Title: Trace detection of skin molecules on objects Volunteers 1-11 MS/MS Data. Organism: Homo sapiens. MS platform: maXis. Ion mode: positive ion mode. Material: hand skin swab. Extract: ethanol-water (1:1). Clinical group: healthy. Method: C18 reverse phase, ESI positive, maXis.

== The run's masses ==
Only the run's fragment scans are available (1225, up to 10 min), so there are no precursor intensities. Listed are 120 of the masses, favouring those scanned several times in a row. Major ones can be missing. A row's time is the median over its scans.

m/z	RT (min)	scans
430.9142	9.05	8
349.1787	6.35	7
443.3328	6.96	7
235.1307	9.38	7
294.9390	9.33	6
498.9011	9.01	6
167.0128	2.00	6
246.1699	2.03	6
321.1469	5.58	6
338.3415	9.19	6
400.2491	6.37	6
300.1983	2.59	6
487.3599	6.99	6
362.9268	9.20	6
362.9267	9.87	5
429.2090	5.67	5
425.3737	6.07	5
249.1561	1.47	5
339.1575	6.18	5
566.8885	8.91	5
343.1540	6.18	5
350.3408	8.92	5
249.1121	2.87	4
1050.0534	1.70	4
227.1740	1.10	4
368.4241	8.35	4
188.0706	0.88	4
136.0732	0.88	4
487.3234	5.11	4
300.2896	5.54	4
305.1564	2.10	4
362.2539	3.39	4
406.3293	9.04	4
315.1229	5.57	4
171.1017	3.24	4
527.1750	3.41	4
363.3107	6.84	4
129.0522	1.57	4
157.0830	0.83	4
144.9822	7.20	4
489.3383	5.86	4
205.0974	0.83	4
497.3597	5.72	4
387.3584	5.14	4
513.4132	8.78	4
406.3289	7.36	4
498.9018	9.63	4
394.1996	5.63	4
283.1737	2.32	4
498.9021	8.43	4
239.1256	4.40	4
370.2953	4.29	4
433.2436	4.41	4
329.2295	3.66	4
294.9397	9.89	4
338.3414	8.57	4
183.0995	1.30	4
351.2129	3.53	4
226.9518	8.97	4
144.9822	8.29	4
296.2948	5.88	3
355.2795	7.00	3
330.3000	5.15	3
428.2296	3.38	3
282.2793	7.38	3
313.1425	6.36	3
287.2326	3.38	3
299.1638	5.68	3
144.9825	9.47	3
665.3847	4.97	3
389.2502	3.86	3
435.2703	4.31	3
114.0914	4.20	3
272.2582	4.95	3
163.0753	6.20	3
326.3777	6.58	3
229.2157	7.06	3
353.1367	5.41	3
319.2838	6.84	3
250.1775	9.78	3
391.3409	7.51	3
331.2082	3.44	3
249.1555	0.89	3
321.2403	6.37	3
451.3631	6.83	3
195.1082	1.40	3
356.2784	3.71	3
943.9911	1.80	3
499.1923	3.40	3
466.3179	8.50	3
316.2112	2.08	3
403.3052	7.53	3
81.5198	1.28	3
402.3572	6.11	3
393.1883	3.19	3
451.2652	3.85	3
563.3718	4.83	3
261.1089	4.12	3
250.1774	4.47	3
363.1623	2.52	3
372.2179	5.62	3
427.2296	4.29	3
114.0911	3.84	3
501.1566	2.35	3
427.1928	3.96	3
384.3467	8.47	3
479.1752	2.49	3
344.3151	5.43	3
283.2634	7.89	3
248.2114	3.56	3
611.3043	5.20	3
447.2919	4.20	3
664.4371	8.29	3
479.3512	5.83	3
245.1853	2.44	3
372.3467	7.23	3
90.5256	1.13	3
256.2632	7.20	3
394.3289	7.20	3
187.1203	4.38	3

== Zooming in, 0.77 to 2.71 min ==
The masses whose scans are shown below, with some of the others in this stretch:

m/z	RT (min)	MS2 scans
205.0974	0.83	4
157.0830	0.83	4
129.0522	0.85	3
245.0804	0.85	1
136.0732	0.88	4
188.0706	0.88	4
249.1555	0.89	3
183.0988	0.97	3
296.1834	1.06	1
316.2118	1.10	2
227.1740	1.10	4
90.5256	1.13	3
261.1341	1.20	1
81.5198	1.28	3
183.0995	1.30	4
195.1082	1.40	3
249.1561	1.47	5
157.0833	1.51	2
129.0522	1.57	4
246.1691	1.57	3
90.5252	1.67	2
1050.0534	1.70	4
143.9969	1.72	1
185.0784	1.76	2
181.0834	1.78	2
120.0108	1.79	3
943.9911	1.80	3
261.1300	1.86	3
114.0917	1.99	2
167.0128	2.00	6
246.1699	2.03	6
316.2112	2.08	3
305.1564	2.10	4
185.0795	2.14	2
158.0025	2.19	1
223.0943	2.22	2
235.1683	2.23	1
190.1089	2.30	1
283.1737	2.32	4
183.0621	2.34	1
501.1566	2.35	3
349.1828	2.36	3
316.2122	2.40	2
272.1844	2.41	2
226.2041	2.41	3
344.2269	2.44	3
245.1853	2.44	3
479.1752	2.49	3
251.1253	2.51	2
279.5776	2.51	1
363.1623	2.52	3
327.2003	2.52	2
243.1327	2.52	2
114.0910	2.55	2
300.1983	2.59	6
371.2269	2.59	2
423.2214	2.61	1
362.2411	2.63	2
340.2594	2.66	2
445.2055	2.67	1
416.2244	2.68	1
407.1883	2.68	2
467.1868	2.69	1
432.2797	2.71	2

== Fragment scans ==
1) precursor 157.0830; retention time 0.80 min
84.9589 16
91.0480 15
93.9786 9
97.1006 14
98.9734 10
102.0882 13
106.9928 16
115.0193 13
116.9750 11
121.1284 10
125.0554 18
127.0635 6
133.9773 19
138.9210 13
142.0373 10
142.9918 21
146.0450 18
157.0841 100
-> Precursor loses CH4O to 125.0554. No formula scored well. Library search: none.

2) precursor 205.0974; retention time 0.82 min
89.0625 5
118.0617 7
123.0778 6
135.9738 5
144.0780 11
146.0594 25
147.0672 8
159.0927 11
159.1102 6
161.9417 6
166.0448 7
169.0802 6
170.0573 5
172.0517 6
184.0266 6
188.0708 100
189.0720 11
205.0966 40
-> [M+H]+ of C11H12N2O2, probably Tryptophan, NC(Cc1c[nH]c2ccccc12)C(=O)O. (p = 0.85).
Chance of each structure for C11H12N2O2 [M+H]+:
- Tryptophan, NC(Cc1c[nH]c2ccccc12)C(=O)O, p=85%
- other, p=15%

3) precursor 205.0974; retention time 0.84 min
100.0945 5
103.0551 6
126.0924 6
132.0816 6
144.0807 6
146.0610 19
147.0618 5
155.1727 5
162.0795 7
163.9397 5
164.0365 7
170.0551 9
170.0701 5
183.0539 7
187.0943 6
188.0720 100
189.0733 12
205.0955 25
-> The ion is C11H13N2O2+. This scan alone may not settle the call.

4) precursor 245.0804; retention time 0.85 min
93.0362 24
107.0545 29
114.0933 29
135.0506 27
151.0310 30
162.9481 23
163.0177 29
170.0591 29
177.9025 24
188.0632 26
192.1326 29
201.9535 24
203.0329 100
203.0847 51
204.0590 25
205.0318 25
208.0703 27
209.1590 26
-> Ion formula probably C12H14NaO4+. Much of the strong signal is not assigned to this ion.

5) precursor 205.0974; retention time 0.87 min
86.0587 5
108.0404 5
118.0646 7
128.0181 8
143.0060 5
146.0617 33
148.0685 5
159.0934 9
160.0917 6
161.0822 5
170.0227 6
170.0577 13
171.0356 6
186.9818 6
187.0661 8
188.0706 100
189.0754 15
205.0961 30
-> Precursor loses H2O + NH3 to 170.0577. [M+H]+ of C11H12N2O2, probably Tryptophan, NC(Cc1c[nH]c2ccccc12)C(=O)O. (p = 0.74). Class: Indoles and derivatives. This scan alone may not settle the call.
Chance of each structure for C11H12N2O2 [M+H]+:
- Tryptophan, NC(Cc1c[nH]c2ccccc12)C(=O)O, p=74%
- other, p=26%

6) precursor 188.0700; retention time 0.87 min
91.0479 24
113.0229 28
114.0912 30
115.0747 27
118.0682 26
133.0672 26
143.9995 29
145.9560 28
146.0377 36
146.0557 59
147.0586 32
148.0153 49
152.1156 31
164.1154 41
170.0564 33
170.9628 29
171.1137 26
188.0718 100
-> Elutes with scan 2, and together they fit one molecule, C11H12N2O2, as [M+H]+ there and [M+H-NH3]+ here. Without that clue: No formula scored well. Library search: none.

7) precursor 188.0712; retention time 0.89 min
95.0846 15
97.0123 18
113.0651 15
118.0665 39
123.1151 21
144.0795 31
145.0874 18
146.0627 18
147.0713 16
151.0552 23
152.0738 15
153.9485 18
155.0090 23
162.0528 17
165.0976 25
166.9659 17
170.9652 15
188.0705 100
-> Elutes with scan 2, and together they fit one molecule, C11H12N2O2, as [M+H]+ there and [M+H-NH3]+ here. So this ion is probably C11H10NO2+.

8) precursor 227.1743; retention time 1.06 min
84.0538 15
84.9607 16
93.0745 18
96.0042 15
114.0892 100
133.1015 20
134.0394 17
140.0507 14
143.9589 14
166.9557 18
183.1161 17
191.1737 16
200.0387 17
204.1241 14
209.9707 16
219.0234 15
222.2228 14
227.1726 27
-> Possibly a dimer of the ion at 114.0892. No formula scored well. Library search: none.

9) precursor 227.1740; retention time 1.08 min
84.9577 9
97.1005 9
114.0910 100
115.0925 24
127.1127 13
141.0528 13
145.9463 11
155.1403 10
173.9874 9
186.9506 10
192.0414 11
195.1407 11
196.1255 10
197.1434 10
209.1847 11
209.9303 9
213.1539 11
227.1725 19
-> Possibly a dimer of the ion at 114.0910. Small ions: 97.1005 C7H13+. No formula scored well. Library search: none.

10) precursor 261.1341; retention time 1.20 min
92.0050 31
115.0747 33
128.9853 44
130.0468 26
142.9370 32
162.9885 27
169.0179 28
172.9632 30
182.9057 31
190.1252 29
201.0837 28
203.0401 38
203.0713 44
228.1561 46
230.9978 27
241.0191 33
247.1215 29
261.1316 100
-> Precursor loses C6H10O4 to 115.0747. No formula scored well. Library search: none.

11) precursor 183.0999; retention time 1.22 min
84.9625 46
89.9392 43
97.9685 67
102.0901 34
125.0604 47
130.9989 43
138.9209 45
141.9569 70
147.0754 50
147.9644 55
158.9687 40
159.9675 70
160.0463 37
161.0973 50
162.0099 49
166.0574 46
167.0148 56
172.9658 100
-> Small ions: 125.0604 C7H9O2+. No formula scored well. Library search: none.

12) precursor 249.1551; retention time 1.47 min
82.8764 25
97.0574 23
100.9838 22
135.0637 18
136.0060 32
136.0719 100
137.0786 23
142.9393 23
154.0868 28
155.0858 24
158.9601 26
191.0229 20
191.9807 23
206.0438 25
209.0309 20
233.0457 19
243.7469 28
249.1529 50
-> No formula scored well. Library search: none.

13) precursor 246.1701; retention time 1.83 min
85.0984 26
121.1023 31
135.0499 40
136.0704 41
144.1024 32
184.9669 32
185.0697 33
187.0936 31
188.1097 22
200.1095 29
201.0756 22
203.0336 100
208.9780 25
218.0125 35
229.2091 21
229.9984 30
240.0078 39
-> Precursor loses C3H9N to 187.0936. Small ions: 144.1024 C7H14NO2+. No formula scored well. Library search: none.

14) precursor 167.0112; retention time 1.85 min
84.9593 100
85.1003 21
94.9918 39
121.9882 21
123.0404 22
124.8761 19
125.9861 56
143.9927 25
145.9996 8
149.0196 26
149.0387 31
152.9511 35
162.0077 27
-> Precursor loses CH3NO to 121.9882. No formula scored well. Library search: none.

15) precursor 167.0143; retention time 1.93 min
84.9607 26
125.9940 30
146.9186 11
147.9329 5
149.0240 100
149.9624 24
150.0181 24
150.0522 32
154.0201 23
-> Likely calcium adduct ion: CaC5H7N2O2+. This scan alone may not settle the call. (p = 0.84)

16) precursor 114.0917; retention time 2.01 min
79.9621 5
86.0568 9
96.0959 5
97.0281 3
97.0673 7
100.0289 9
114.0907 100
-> Ion formula probably C6H12NO+. This scan alone may not settle the call.

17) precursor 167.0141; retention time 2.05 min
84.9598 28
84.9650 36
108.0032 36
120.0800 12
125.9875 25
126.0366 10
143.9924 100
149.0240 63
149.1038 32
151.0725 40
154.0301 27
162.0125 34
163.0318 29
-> Likely calcium adduct ion: CaC5H7N2O2+. This scan alone may not settle the call. (p = 0.78)

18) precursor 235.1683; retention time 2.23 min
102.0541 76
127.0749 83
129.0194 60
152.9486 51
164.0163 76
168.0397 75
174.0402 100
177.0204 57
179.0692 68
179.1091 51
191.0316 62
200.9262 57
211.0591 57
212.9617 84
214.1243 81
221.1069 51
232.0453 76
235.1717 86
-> No formula scored well. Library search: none.

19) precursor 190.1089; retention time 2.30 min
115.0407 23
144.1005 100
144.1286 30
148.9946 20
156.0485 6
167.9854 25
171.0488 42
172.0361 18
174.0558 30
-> The ion is C8H16NO4+.

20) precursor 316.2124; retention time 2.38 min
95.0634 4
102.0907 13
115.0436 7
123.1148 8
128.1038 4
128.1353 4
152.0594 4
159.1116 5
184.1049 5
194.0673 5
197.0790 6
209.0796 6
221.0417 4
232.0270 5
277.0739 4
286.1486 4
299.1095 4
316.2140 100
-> Ion formula probably C16H30NO5+. The call may need more than this one scan.

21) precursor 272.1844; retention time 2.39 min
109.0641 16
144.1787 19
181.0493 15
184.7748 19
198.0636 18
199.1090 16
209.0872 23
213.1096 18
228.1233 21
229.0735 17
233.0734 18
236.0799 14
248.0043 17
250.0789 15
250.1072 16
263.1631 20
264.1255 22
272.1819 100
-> Precursor loses C3H9N to 213.1096. No formula scored well. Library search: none.

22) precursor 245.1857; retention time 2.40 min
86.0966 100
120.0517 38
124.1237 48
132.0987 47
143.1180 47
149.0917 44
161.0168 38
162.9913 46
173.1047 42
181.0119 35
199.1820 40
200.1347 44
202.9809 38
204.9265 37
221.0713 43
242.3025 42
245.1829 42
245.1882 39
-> Small ions: 149.0917 C5H13N2O3+, 86.0966 C5H12N+. No formula scored well. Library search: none.

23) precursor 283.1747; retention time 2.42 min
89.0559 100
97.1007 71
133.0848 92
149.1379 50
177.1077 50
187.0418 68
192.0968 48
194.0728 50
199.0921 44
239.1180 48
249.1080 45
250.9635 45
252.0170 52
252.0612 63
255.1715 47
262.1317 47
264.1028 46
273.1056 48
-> No formula scored well. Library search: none.

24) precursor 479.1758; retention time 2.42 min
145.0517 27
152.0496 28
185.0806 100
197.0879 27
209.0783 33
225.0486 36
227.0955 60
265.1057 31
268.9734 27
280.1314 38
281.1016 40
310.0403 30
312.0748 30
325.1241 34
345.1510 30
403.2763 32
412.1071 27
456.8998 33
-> No formula scored well. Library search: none.

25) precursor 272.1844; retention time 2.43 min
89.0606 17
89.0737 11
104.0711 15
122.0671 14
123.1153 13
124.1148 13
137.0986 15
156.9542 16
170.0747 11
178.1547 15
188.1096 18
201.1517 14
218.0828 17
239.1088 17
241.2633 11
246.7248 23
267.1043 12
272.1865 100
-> Small ions: 104.0711 C4H10NO2+, 89.0606 C4H9O2+. No formula scored well. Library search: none.

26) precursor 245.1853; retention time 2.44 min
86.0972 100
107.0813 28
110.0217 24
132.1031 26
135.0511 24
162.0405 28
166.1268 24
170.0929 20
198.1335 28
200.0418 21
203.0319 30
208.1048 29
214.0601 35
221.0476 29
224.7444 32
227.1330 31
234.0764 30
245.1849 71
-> Small ions: 107.0813 C3H11N2O2+, 86.0972 C5H12N+. No formula scored well. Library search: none.

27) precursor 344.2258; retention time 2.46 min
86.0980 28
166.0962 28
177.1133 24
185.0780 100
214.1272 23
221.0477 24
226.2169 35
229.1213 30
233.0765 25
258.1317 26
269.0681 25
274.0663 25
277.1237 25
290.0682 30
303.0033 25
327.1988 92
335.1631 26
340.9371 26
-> Ion formula probably C21H30NO3+. Much of the strong signal is not assigned to this ion.

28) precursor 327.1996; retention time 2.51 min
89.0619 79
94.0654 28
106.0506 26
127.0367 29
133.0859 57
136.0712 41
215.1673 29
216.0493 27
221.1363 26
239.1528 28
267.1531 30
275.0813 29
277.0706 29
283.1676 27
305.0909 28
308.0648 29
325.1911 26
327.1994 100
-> Small ions: 106.0506 C3H8NO3+, 94.0654 C6H8N+. No formula scored well. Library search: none.

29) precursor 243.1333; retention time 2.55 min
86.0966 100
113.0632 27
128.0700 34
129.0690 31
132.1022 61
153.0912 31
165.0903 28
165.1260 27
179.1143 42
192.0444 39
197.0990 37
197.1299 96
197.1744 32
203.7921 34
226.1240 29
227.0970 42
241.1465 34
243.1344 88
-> Precursor loses CH2O2 + H2O to 179.1143. Small ions: 86.0966 C5H12N+. No formula scored well. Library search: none.

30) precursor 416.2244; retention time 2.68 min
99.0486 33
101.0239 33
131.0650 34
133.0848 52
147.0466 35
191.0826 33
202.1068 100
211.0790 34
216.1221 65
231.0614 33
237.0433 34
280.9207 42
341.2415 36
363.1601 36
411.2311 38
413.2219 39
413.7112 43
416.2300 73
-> Small ions: 101.0239 C4H5O3+. No formula scored well. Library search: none.

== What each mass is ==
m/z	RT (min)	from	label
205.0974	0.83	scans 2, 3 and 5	likely Tryptophan, C11H12N2O2 [M+H]+
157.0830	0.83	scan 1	not assigned
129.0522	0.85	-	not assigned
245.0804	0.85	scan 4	tentatively C12H14NaO4+ (the spectrum may be mixed)
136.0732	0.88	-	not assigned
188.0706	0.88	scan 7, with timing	probably [M+H-NH3]+ of the molecule that gives 205.0974 (likely Tryptophan)
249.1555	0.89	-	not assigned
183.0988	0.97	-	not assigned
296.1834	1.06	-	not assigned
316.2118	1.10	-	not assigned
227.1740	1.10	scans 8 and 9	not assigned
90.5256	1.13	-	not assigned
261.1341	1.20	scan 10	not assigned
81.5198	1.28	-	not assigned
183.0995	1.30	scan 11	not assigned
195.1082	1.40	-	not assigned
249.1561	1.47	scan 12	not assigned
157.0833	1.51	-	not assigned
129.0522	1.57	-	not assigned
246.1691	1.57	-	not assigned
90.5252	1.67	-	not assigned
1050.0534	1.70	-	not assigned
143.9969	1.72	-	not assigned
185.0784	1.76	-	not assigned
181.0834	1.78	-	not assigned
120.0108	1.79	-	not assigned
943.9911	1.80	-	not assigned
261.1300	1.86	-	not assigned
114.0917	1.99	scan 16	tentatively C6H12NO+
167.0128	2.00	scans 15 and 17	probably a calcium adduct ion
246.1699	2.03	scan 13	not assigned
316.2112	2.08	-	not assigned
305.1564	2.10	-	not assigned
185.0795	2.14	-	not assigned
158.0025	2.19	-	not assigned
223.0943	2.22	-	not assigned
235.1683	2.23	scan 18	not assigned
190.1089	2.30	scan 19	probably C8H16NO4+
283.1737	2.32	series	likely a PEG-type polymer or detergent, one of a series with steps of C2H4O
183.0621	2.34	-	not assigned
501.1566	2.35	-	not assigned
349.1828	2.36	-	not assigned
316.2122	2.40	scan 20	tentatively C16H30NO5+
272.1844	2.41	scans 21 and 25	not assigned
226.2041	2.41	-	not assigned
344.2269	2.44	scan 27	tentatively C21H30NO3+ (the spectrum may be mixed), in a PEG-type series, so probably a contaminant
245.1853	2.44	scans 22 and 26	not assigned
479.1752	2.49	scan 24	not assigned
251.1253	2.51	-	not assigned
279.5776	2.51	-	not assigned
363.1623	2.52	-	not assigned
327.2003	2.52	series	likely a PEG-type polymer or detergent, one of a series with steps of C2H4O
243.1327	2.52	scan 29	not assigned
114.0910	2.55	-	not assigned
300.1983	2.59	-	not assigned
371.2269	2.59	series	likely a PEG-type polymer or detergent, one of a series with steps of C2H4O
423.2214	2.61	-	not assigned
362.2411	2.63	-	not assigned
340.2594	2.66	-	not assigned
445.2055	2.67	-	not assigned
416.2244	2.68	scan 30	not assigned
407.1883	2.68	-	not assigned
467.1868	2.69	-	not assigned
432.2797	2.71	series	likely a PEG-type polymer or detergent, one of a series with steps of C2H4O

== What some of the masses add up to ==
- At 0.83 min, 2 masses probably come from one molecule, likely Tryptophan (C11H12N2O2): 205.0974 [M+H]+ and 188.0706 [M+H-NH3]+.